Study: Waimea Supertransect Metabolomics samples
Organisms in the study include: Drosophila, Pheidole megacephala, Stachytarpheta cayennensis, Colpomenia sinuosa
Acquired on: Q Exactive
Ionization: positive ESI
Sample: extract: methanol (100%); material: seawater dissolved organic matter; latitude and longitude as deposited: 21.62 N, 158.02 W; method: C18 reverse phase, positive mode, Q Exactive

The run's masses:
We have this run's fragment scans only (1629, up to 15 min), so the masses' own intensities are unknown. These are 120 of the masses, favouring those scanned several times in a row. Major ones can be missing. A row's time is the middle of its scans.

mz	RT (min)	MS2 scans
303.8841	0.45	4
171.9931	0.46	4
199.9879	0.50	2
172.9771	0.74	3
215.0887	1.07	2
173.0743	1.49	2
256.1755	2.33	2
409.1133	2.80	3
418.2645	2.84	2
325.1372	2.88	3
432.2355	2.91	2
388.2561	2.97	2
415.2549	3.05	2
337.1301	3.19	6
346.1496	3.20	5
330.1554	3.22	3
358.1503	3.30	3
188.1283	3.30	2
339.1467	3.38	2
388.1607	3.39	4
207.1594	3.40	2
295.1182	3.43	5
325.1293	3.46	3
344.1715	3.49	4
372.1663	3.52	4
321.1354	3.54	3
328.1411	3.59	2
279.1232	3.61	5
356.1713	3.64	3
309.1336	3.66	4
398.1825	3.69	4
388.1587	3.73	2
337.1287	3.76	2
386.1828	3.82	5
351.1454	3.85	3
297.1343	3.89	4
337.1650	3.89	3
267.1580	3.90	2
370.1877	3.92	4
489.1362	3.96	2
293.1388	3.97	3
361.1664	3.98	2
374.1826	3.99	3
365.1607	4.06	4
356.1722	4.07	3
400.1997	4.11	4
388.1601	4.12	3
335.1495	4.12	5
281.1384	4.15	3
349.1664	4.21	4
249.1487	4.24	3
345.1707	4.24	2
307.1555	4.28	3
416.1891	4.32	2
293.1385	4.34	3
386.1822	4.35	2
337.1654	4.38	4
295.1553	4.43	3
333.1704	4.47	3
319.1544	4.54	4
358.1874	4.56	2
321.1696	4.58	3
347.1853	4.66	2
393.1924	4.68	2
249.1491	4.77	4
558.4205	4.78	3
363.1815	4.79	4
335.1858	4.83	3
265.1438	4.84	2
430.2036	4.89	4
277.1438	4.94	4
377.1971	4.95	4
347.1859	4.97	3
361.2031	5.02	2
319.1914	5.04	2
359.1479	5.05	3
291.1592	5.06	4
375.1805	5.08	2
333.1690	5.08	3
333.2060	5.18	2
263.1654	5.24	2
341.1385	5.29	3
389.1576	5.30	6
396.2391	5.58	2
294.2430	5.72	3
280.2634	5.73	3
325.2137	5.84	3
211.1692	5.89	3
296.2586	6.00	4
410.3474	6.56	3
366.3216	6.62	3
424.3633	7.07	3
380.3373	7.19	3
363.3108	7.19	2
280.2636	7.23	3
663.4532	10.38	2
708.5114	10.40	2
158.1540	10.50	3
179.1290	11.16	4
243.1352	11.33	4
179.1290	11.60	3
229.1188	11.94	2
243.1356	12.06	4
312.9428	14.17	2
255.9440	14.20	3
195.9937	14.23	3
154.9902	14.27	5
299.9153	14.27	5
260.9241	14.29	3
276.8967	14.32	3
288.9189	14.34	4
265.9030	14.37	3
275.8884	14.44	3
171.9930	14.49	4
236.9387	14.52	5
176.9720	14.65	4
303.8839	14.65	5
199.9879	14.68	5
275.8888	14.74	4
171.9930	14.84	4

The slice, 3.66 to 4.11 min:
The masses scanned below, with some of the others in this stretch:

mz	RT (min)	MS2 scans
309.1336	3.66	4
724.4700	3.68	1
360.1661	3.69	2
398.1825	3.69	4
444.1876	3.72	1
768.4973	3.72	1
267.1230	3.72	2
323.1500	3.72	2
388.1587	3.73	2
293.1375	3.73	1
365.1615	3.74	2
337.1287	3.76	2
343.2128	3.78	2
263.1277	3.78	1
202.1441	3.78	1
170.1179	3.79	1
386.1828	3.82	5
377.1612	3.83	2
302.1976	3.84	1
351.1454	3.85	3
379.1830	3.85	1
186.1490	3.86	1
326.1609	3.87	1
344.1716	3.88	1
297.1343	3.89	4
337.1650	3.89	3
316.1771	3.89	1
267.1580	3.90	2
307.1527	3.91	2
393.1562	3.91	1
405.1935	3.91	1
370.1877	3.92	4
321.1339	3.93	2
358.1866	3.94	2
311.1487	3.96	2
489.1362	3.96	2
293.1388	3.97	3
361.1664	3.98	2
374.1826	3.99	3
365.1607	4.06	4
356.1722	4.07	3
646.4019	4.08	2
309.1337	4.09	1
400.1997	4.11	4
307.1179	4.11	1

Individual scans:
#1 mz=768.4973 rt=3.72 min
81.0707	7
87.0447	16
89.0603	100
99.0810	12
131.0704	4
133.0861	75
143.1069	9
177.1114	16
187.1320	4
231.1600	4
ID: Likely formula C34H70O17 ([M+NH4]+, ion C34H74NO17+). (p = 0.92). Class: Organooxygen compounds.
Peak assignments: 81.0707 C6H9+; 87.0447 C4H7O2+; 89.0603 C4H9O2+; 99.0810 C6H11O+; 131.0704 C6H11O3+; 133.0861 C6H13O3+; 143.1069 C8H15O2+; 231.1600 C12H23O4+
Candidates for C34H70O17 [M+NH4]+, with the chance of each: CCC(CO)(COCCOCCOCCOCCOCCOCCOCCO)COCCOCCOCCOCCOCCOCCOCCO (in silico): 7%; CCC(COCCOCCOCCOCCO)(COCCOCCOCCOCCOCCO)COCCOCCOCCOCCOCCO (in silico): 4%; none of these: 89%

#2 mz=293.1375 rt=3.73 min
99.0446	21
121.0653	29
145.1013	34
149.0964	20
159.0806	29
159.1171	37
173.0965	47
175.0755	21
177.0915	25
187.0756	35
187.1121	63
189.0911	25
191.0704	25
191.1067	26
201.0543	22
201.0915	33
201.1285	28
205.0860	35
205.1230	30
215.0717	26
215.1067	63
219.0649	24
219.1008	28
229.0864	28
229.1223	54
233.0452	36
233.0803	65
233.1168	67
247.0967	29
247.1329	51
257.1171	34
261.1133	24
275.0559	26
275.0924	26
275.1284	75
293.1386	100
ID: Composition C16H21O5+; not identified further. (p = 0.99).
Peak assignments: 99.0446 C5H7O2+; 121.0653 C8H9O+; 145.1013 C11H13+; 149.0964 C10H13O+; 159.0806 C11H11O+; 159.1171 C12H15+; 173.0965 C12H13O+; 175.0755 C11H11O2+; 177.0915 C11H13O2+; 187.0756 C12H11O2+; 187.1121 C13H15O+; 189.0911 C12H13O2+; 191.0704 C11H11O3+; 191.1067 C12H15O2+; 201.0915 C13H13O2+ (C3H8O3 lost); 201.1285 C14H17O+ (C2H4O4 lost); 205.0860 C12H13O3+ (C4H8O2 lost); 205.1230 C13H17O2+ (C3H4O3 lost); 215.0717 C13H11O3+; 215.1067 C14H15O2+ (C2H6O3 lost); 219.0649 C12H11O4+ (C4H10O lost); 229.0864 C14H13O3+; 229.1223 C15H17O2+ (CH2O2 + H2O lost); 233.1168 C14H17O3+ (C2H4O2 lost); 247.0967 C14H15O4+ (C2H6O lost); 247.1329 C15H19O3+ (CH2O2 lost); 257.1171 C16H17O3+ (2 H2O lost); 261.1133 C15H17O4+ (CH4O lost); 275.1284 C16H19O4+ (H2O lost); 293.1386 precursor

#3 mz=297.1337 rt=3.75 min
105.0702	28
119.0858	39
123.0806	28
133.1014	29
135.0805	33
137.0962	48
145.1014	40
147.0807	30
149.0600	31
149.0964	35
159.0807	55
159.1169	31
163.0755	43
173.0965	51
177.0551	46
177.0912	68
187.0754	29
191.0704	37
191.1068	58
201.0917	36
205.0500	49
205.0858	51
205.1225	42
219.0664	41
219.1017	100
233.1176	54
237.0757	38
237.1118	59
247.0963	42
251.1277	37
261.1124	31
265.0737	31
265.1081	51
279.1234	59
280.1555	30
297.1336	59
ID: Composition C15H21O6+; not identified further. (p = 0.99).
Peak assignments: 105.0702 C8H9+; 119.0858 C9H11+; 123.0806 C8H11O+; 133.1014 C10H13+; 135.0805 C9H11O+; 137.0962 C9H13O+; 145.1014 C11H13+; 147.0807 C10H11O+; 149.0600 C9H9O2+; 149.0964 C10H13O+; 159.0807 C11H11O+; 159.1169 C12H15+; 163.0755 C10H11O2+; 173.0965 C12H13O+; 177.0551 C10H9O3+; 177.0912 C11H13O2+; 187.0754 C12H11O2+; 191.0704 C11H11O3+; 191.1068 C12H15O2+; 201.0917 C13H13O2+; 205.0858 C12H13O3+ (C3H8O3 lost); 205.1225 C13H17O2+ (C2H4O4 lost); 219.0664 C12H11O4+; 219.1017 C13H15O3+ (C2H6O3 lost); 233.1176 C14H17O3+ (CH2O2 + H2O lost); 237.0757 C12H13O5+ (C3H8O lost); 237.1118 C13H17O4+ (C2H4O2 lost); 247.0963 C14H15O4+; 251.1277 C14H19O4+ (CH2O2 lost); 261.1124 C15H17O4+ (2 H2O lost); 265.1081 C14H17O5+ (CH4O lost); 279.1234 C15H19O5+ (H2O lost); 297.1336 precursor

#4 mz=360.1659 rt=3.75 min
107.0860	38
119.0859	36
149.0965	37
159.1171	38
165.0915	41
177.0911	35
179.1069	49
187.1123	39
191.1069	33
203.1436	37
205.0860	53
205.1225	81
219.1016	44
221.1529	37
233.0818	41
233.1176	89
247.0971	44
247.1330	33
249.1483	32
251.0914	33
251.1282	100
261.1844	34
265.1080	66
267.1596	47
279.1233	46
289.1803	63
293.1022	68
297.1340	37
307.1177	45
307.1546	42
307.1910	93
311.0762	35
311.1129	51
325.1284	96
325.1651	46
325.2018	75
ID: Likely formula C16H22O8 ([M+NH4]+, ion C16H26NO8+). (p = 0.92).
Peak assignments: 107.0860 C8H11+; 119.0859 C9H11+; 149.0965 C10H13O+; 159.1171 C12H15+; 165.0915 C10H13O2+; 177.0911 C11H13O2+; 179.1069 C11H15O2+; 187.1123 C13H15O+; 191.1069 C12H15O2+; 203.1436 C14H19O+; 205.1225 C13H17O2+; 219.1016 C13H15O3+; 233.0818 C13H13O4+; 233.1176 C14H17O3+; 247.0971 C14H15O4+; 247.1330 C15H19O3+; 249.1483 C15H21O3+; 251.0914 C13H15O5+; 251.1282 C14H19O4+; 265.1080 C14H17O5+; 267.1596 C15H23O4+ (CH3NO4 lost); 279.1233 C15H19O5+; 293.1022 C15H17O6+; 297.1340 C15H21O6+ (CH5NO2 lost); 307.1177 C16H19O6+ (2 H2O + NH3 lost); 311.1129 C15H19O7+; 325.1284 C16H21O7+ (H2O + NH3 lost)

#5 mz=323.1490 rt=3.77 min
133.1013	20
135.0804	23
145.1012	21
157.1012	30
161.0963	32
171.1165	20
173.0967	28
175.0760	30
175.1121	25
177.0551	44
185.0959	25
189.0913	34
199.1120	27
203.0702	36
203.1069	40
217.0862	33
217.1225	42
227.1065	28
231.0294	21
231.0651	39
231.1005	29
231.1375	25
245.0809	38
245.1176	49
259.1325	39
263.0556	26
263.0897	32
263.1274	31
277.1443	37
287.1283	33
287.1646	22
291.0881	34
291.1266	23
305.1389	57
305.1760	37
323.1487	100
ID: Composition C17H23O6+; not identified further. (p = 0.99).
Peak assignments: 133.1013 C10H13+; 135.0804 C9H11O+; 145.1012 C11H13+; 157.1012 C12H13+; 161.0963 C11H13O+; 173.0967 C12H13O+; 175.0760 C11H11O2+; 175.1121 C12H15O+; 177.0551 C10H9O3+; 185.0959 C13H13O+; 189.0913 C12H13O2+; 199.1120 C14H15O+; 203.0702 C12H11O3+; 203.1069 C13H15O2+; 217.0862 C13H13O3+; 217.1225 C14H17O2+; 227.1065 C15H15O2+; 231.1375 C15H19O2+ (C2H4O4 lost); 245.0809 C14H13O4+; 245.1176 C15H17O3+ (C2H6O3 lost); 259.1325 C16H19O3+ (CH2O2 + H2O lost); 263.1274 C15H19O4+ (C2H4O2 lost); 277.1443 C16H21O4+ (CH2O2 lost); 287.1283 C17H19O4+ (2 H2O lost); 305.1389 C17H21O5+ (H2O lost); 323.1487 precursor

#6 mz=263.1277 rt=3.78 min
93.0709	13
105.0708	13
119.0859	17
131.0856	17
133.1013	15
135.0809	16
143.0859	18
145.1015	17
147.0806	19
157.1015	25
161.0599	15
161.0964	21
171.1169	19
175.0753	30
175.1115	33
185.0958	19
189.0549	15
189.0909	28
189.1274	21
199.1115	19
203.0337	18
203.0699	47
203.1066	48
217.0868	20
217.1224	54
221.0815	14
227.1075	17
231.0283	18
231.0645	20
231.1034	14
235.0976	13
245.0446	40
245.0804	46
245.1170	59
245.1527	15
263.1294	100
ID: Composition C15H19O4+; not identified further. (p = 1.00).
Peak assignments: 93.0709 C7H9+; 105.0708 C8H9+; 119.0859 C9H11+; 131.0856 C10H11+; 133.1013 C10H13+; 135.0809 C9H11O+; 143.0859 C11H11+; 145.1015 C11H13+; 147.0806 C10H11O+; 157.1015 C12H13+; 161.0599 C10H9O2+; 161.0964 C11H13O+; 171.1169 C13H15+ (C2H4O4 lost); 175.0753 C11H11O2+ (C4H8O2 lost); 175.1115 C12H15O+ (C3H4O3 lost); 185.0958 C13H13O+ (C2H6O3 lost); 189.0549 C11H9O3+ (C4H10O lost); 189.0909 C12H13O2+ (C3H6O2 lost); 189.1274 C13H17O+ (C2H2O3 lost); 199.1115 C14H15O+ (CH2O2 + H2O lost); 203.1066 C13H15O2+ (C2H4O2 lost); 217.0868 C13H13O3+ (C2H6O lost); 217.1224 C14H17O2+ (CH2O2 lost); 221.0815 C12H13O4+ (C3H6 lost); 227.1075 C15H15O2+ (2 H2O lost); 231.1034 C14H15O3+ (CH4O lost); 235.0976 C13H15O4+ (C2H4 lost); 245.1170 C15H17O3+ (H2O lost); 263.1294 precursor

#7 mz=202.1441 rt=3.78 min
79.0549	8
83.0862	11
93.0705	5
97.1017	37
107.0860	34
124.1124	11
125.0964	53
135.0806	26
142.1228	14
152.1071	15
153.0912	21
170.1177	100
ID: Likely formula C10H19NO3 ([M+H]+, ion C10H20NO3+). (p = 0.99).
Peak assignments: 79.0549 C6H7+; 83.0862 C6H11+; 93.0705 C7H9+; 97.1017 C7H13+; 107.0860 C8H11+; 124.1124 C8H14N+ (C2H6O3 lost); 125.0964 C8H13O+ (C2H7NO2 lost); 135.0806 C9H11O+; 142.1228 C8H16NO+ (C2H4O2 lost); 152.1071 C9H14NO+; 153.0912 C9H13O2+; 170.1177 C9H16NO2+ (CH4O lost)
Candidates for C10H19NO3 [M+H]+, with the chance of each: methyl 9-amino-9-oxononanoate, COC(=O)CCCCCCCC(N)=O: 42%; 10-amino-10-oxodecanoic acid, NC(=O)CCCCCCCCC(=O)O: 3%; 8-amino-3,6-dimethyl-8-oxooctanoic acid, CC(CCC(C)CC(=O)O)CC(N)=O: 3%; none of these: 52%

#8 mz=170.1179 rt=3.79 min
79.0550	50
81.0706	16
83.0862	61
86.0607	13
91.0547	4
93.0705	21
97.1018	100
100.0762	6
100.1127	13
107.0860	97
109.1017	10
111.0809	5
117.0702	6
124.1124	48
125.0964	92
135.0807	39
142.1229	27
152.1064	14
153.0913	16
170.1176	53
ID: Composition C9H16NO2+; not identified further. May be an in-source fragment. (p = 1.00).
Peak assignments: 79.0550 C6H7+ (C3H9NO2 lost); 81.0706 C6H9+ (C3H7NO2 lost); 83.0862 C6H11+ (C3H5NO2 lost); 86.0607 C4H8NO+ (C5H8O lost); 91.0547 C7H7+; 93.0705 C7H9+ (C2H7NO2 lost); 97.1018 C7H13+ (C2H3NO2 lost); 100.0762 C5H10NO+ (C4H6O lost); 100.1127 C6H14N+ (C3H2O2 lost); 107.0860 C8H11+ (CH5NO2 lost); 109.1017 C8H13+ (CH3NO2 lost); 111.0809 C7H11O+ (C2H5NO lost); 117.0702 C9H9+ (2 H2O + NH3 lost); 124.1124 C8H14N+ (CH2O2 lost); 125.0964 C8H13O+ (CH3NO lost); 135.0807 C9H11O+ (H2O + NH3 lost); 142.1229 C8H16NO+ (CO lost); 153.0913 C9H13O2+ (NH3 lost); 170.1176 precursor

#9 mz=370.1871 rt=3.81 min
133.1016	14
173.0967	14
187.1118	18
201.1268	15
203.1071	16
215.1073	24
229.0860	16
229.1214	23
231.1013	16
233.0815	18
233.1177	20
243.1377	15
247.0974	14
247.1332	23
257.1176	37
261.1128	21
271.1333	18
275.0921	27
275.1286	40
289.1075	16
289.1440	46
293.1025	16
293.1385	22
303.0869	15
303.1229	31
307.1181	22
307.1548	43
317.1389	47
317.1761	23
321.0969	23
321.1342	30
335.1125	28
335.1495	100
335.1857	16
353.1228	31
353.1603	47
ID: Likely formula C18H24O7 ([M+NH4]+, ion C18H28NO7+). (p = 0.96).
Peak assignments: 133.1016 C10H13+; 173.0967 C12H13O+; 187.1118 C13H15O+; 203.1071 C13H15O2+; 233.1177 C14H17O3+; 243.1377 C16H19O2+; 247.1332 C15H19O3+; 257.1176 C16H17O3+; 261.1128 C15H17O4+; 271.1333 C17H19O3+; 275.0921 C15H15O5+; 275.1286 C16H19O4+; 289.1075 C16H17O5+; 289.1440 C17H21O4+; 293.1025 C15H17O6+; 293.1385 C16H21O5+ (C2H7NO2 lost); 303.1229 C17H19O5+; 307.1181 C16H19O6+; 307.1548 C17H23O5+ (CH5NO2 lost); 317.1389 C18H21O5+ (2 H2O + NH3 lost); 321.1342 C17H21O6+; 335.1495 C18H23O6+ (H2O + NH3 lost); 353.1603 C18H25O7+ (NH3 lost)

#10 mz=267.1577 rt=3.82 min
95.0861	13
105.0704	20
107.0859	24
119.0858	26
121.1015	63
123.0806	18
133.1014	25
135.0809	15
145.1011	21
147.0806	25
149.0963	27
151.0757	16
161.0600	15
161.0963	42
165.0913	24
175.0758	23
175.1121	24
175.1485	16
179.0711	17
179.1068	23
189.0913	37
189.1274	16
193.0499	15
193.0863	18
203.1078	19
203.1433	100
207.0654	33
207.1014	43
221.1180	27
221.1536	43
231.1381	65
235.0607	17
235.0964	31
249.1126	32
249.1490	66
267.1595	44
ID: Composition C15H23O4+; not identified further. (p = 1.00).
Peak assignments: 95.0861 C7H11+; 105.0704 C8H9+; 107.0859 C8H11+; 119.0858 C9H11+; 121.1015 C9H13+; 123.0806 C8H11O+; 133.1014 C10H13+; 135.0809 C9H11O+; 145.1011 C11H13+; 147.0806 C10H11O+; 149.0963 C10H13O+; 151.0757 C9H11O2+; 161.0963 C11H13O+; 165.0913 C10H13O2+; 175.1121 C12H15O+ (C3H8O3 lost); 175.1485 C13H19+ (C2H4O4 lost); 179.0711 C10H11O3+ (C5H12O lost); 179.1068 C11H15O2+ (C4H8O2 lost); 189.0913 C12H13O2+; 189.1274 C13H17O+ (C2H6O3 lost); 193.0863 C11H13O3+ (C4H10O lost); 203.1078 C13H15O2+; 203.1433 C14H19O+ (CH2O2 + H2O lost); 207.1014 C12H15O3+ (C3H8O lost); 221.1180 C13H17O3+ (C2H6O lost); 221.1536 C14H21O2+ (CH2O2 lost); 231.1381 C15H19O2+ (2 H2O lost); 249.1490 C15H21O3+ (H2O lost); 267.1595 precursor

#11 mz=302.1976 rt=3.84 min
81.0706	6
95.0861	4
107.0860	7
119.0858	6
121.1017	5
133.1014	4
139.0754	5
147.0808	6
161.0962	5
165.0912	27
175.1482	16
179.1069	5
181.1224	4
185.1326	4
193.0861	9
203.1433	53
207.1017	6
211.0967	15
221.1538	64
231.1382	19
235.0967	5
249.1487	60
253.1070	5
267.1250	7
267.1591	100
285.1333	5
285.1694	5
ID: Likely formula C15H24O5 ([M+NH4]+, ion C15H28NO5+). (p = 0.97).
Peak assignments: 81.0706 C6H9+; 95.0861 C7H11+; 107.0860 C8H11+; 119.0858 C9H11+; 121.1017 C9H13+; 133.1014 C10H13+; 139.0754 C8H11O2+; 147.0808 C10H11O+; 161.0962 C11H13O+; 165.0912 C10H13O2+; 175.1482 C13H19+; 181.1224 C11H17O2+; 185.1326 C14H17+; 203.1433 C14H19O+; 207.1017 C12H15O3+; 221.1538 C14H21O2+; 231.1382 C15H19O2+; 249.1487 C15H21O3+ (2 H2O + NH3 lost); 267.1591 C15H23O4+ (H2O + NH3 lost); 285.1694 C15H25O5+ (NH3 lost)

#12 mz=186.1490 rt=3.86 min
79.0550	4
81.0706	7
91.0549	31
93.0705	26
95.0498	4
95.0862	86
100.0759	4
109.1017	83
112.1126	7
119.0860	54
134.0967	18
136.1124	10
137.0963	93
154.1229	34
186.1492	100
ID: Level 3: related to the [M+H]+ ion of gabapentin, NCC1(CC(=O)O)CCCCC1, with +CH2 (+14.0157 Da). That gives C10H19NO2 ([M+H]+). Likely change: one more CH2 (methylated form or homolog). The formula is firmer than the structure.
Peak assignments: 79.0550 C6H7+; 81.0706 C6H9+; 91.0549 C7H7+; 93.0705 C7H9+; 95.0862 C7H11+ (C3H9NO2 lost); 109.1017 C8H13+ (C2H7NO2 lost); 112.1126 C7H14N+ (C3H6O2 lost); 119.0860 C9H11+; 136.1124 C9H14N+; 137.0963 C9H13O+; 154.1229 C9H16NO+ (CH4O lost); 186.1492 precursor

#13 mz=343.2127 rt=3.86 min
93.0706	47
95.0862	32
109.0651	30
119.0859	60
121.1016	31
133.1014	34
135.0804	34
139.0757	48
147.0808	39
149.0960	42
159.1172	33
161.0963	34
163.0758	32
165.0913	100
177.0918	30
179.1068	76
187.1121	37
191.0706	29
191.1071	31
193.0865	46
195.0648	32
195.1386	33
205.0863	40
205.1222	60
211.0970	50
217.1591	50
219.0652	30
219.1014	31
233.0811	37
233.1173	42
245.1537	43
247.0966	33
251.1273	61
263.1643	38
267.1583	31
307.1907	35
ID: Composition C18H31O6+; not identified further. This ion alone may not settle the call. (p = 0.91).
Peak assignments: 93.0706 C7H9+; 95.0862 C7H11+; 109.0651 C7H9O+; 119.0859 C9H11+; 121.1016 C9H13+; 133.1014 C10H13+; 135.0804 C9H11O+; 139.0757 C8H11O2+; 147.0808 C10H11O+; 149.0960 C10H13O+; 159.1172 C12H15+; 161.0963 C11H13O+; 163.0758 C10H11O2+; 165.0913 C10H13O2+; 177.0918 C11H13O2+; 179.1068 C11H15O2+; 187.1121 C13H15O+; 195.1386 C12H19O2+; 211.0970 C11H15O4+; 217.1591 C15H21O+; 245.1537 C16H21O2+; 263.1643 C16H23O3+; 307.1907 C18H27O4+ (2 H2O lost)

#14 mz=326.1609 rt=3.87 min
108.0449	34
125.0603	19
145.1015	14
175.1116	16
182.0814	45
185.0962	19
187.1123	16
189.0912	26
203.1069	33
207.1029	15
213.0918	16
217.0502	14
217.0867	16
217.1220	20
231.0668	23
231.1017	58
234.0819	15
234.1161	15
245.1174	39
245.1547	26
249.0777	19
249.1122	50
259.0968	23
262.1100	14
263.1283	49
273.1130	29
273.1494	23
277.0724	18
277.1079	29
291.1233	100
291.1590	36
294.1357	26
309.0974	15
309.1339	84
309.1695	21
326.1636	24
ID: Composition C16H24NO6+; not identified further. (p = 1.00).
Peak assignments: 125.0603 C7H9O2+; 145.1015 C11H13+; 175.1116 C12H15O+; 182.0814 C9H12NO3+; 185.0962 C13H13O+; 187.1123 C13H15O+; 189.0912 C12H13O2+; 203.1069 C13H15O2+; 207.1029 C12H15O3+; 213.0918 C14H13O2+; 217.0867 C13H13O3+; 217.1220 C14H17O2+; 231.0668 C13H11O4+; 231.1017 C14H15O3+; 245.1174 C15H17O3+; 249.0777 C13H13O5+; 249.1122 C14H17O4+ (C2H7NO2 lost); 259.0968 C15H15O4+; 262.1100 C14H16NO4+; 263.1283 C15H19O4+ (CH5NO2 lost); 273.1130 C16H17O4+ (2 H2O + NH3 lost); 277.1079 C15H17O5+; 291.1233 C16H19O5+ (H2O + NH3 lost); 294.1357 C15H20NO5+ (CH4O lost); 309.1339 C16H21O6+ (NH3 lost); 326.1636 precursor

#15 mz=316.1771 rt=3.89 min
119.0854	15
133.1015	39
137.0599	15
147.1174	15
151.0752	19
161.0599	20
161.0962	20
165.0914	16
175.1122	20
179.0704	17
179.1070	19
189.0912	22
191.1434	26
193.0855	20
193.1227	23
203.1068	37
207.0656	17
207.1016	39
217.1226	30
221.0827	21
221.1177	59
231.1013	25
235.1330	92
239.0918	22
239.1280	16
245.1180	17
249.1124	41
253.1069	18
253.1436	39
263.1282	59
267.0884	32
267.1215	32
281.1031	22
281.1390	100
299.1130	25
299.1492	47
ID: Likely formula C15H22O6 ([M+NH4]+, ion C15H26NO6+). (p = 0.98).
Peak assignments: 119.0854 C9H11+; 133.1015 C10H13+; 137.0599 C8H9O2+; 147.1174 C11H15+; 151.0752 C9H11O2+; 161.0599 C10H9O2+; 161.0962 C11H13O+; 165.0914 C10H13O2+; 175.1122 C12H15O+; 179.1070 C11H15O2+; 189.0912 C12H13O2+; 191.1434 C13H19O+; 193.1227 C12H17O2+; 203.1068 C13H15O2+; 207.1016 C12H15O3+; 217.1226 C14H17O2+; 221.0827 C12H13O4+; 221.1177 C13H17O3+; 231.1013 C14H15O3+; 235.1330 C14H19O3+; 239.0918 C12H15O5+; 239.1280 C13H19O4+ (C2H7NO2 lost); 245.1180 C15H17O3+; 249.1124 C14H17O4+; 253.1069 C13H17O5+; 253.1436 C14H21O4+ (CH5NO2 lost); 263.1282 C15H19O4+ (2 H2O + NH3 lost); 281.1390 C15H21O5+ (H2O + NH3 lost); 299.1492 C15H23O6+ (NH3 lost)

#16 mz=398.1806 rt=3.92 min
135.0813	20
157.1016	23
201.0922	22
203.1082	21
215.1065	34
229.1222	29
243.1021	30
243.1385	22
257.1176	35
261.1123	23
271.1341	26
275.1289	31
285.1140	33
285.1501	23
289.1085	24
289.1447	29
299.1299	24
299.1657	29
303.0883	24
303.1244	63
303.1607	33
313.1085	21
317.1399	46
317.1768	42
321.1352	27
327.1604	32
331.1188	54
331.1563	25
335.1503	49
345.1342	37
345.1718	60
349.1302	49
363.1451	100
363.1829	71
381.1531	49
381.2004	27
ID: Likely formula C19H24O8 ([M+NH4]+, ion C19H28NO8+). (p = 0.96).
Peak assignments: 135.0813 C9H11O+; 157.1016 C12H13+; 201.0922 C13H13O2+; 203.1082 C13H15O2+; 215.1065 C14H15O2+; 229.1222 C15H17O2+; 243.1385 C16H19O2+; 257.1176 C16H17O3+; 261.1123 C15H17O4+; 271.1341 C17H19O3+; 275.1289 C16H19O4+; 285.1140 C17H17O4+; 285.1501 C18H21O3+; 289.1085 C16H17O5+; 289.1447 C17H21O4+; 299.1299 C18H19O4+; 303.0883 C16H15O6+; 303.1244 C17H19O5+; 303.1607 C18H23O4+ (CH5NO4 lost); 313.1085 C18H17O5+; 317.1399 C18H21O5+; 321.1352 C17H21O6+ (C2H7NO2 lost); 331.1188 C18H19O6+; 335.1503 C18H23O6+ (CH5NO2 lost); 345.1342 C19H21O6+ (2 H2O + NH3 lost); 349.1302 C18H21O7+; 363.1451 C19H23O7+ (H2O + NH3 lost)

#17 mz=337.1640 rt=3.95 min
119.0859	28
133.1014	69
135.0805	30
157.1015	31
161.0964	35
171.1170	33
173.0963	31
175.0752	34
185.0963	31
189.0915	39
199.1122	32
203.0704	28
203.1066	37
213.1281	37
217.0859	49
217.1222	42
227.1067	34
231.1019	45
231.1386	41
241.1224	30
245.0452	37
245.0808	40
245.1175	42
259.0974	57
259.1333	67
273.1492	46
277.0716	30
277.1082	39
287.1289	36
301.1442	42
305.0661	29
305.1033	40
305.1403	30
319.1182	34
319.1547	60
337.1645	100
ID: Composition C18H25O6+; not identified further. (p = 0.99).
Peak assignments: 119.0859 C9H11+; 133.1014 C10H13+; 135.0805 C9H11O+; 157.1015 C12H13+; 161.0964 C11H13O+; 171.1170 C13H15+; 173.0963 C12H13O+; 175.0752 C11H11O2+; 185.0963 C13H13O+; 189.0915 C12H13O2+; 199.1122 C14H15O+; 203.0704 C12H11O3+; 203.1066 C13H15O2+; 213.1281 C15H17O+; 217.0859 C13H13O3+; 217.1222 C14H17O2+; 227.1067 C15H15O2+; 231.1019 C14H15O3+; 231.1386 C15H19O2+; 241.1224 C16H17O2+; 245.1175 C15H17O3+ (C3H8O3 lost); 259.0974 C15H15O4+; 259.1333 C16H19O3+ (C2H6O3 lost); 273.1492 C17H21O3+ (CH2O2 + H2O lost); 277.1082 C15H17O5+ (C3H8O lost); 287.1289 C17H19O4+; 301.1442 C18H21O4+ (2 H2O lost); 305.1403 C17H21O5+ (CH4O lost); 319.1547 C18H23O5+ (H2O lost); 337.1645 precursor

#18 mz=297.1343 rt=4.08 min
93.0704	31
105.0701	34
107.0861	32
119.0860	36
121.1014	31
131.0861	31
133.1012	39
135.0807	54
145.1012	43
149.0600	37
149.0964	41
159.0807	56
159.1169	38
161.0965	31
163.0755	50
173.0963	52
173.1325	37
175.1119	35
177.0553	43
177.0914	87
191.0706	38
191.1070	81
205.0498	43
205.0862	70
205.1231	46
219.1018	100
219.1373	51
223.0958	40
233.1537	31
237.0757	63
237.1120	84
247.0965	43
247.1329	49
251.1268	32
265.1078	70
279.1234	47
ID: Composition C15H21O6+; not identified further. (p = 0.99).
Peak assignments: 93.0704 C7H9+; 105.0701 C8H9+; 107.0861 C8H11+; 119.0860 C9H11+; 121.1014 C9H13+; 131.0861 C10H11+; 133.1012 C10H13+; 135.0807 C9H11O+; 145.1012 C11H13+; 149.0600 C9H9O2+; 149.0964 C10H13O+; 159.0807 C11H11O+; 159.1169 C12H15+; 161.0965 C11H13O+; 163.0755 C10H11O2+; 173.0963 C12H13O+; 173.1325 C13H17+; 175.1119 C12H15O+; 177.0553 C10H9O3+; 177.0914 C11H13O2+; 191.0706 C11H11O3+; 191.1070 C12H15O2+; 205.0862 C12H13O3+ (C3H8O3 lost); 205.1231 C13H17O2+ (C2H4O4 lost); 219.1018 C13H15O3+ (C2H6O3 lost); 237.0757 C12H13O5+ (C3H8O lost); 237.1120 C13H17O4+ (C2H4O2 lost); 247.0965 C14H15O4+; 265.1078 C14H17O5+ (CH4O lost); 279.1234 C15H19O5+ (H2O lost)

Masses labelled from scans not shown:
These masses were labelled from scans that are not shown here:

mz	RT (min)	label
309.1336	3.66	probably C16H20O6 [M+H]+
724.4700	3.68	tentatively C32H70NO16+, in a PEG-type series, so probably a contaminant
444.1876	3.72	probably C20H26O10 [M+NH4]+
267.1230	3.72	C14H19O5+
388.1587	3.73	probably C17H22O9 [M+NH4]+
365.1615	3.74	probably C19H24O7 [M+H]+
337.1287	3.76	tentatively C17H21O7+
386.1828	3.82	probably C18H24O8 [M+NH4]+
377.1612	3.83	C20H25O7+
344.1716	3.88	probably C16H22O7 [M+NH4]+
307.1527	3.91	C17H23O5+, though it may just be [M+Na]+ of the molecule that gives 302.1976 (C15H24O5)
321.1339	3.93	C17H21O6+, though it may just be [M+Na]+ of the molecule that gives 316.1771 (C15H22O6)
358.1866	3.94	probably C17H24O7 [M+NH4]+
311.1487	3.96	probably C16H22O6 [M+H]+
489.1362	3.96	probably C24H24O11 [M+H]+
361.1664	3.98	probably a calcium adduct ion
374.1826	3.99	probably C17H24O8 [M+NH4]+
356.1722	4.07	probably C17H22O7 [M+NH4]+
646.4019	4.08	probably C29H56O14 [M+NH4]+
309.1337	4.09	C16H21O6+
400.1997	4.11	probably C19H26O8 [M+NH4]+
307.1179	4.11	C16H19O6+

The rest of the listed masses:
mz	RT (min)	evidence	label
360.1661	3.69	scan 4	probably C16H22O8 [M+NH4]+
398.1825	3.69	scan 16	probably C19H24O8 [M+NH4]+
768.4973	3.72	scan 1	probably C34H70O17 [M+NH4]+, in a PEG-type series, so probably a contaminant
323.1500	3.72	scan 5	C17H23O6+
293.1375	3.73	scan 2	C16H21O5+
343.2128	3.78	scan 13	probably C18H31O6+
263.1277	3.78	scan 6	C15H19O4+
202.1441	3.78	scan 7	probably C10H19NO3 [M+H]+
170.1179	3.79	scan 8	C9H16NO2+
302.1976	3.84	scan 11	probably C15H24O5 [M+NH4]+
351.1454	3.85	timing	probably [M+H-H2O]+ of the molecule that gives 386.1828 (C18H24O8)
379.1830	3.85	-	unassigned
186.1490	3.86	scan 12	probably C10H19NO2 [M+H]+
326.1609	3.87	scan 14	C16H24NO6+
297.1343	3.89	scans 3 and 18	C15H21O6+
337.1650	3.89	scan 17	C18H25O6+
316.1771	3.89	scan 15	probably C15H22O6 [M+NH4]+
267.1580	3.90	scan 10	C15H23O4+
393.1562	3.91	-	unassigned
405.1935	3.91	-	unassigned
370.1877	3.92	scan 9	probably C18H24O7 [M+NH4]+
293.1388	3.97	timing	probably [M+H-H2O]+ of the molecule that gives 311.1487 (C16H22O6)
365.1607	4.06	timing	probably [M+H-H2O]+ of the molecule that gives 400.1997 (C19H26O8)

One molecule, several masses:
- At 3.82 min, 2 masses probably come from one molecule, C18H24O8: 386.1828 [M+NH4]+ and 351.1454 [M+H-H2O]+.
- At 3.96 min, 2 masses probably come from one molecule, C16H22O6: 311.1487 [M+H]+ and 293.1388 [M+H-H2O]+.
- At 4.11 min, 2 masses probably come from one molecule, C19H26O8: 400.1997 [M+NH4]+ and 365.1607 [M+H-H2O]+.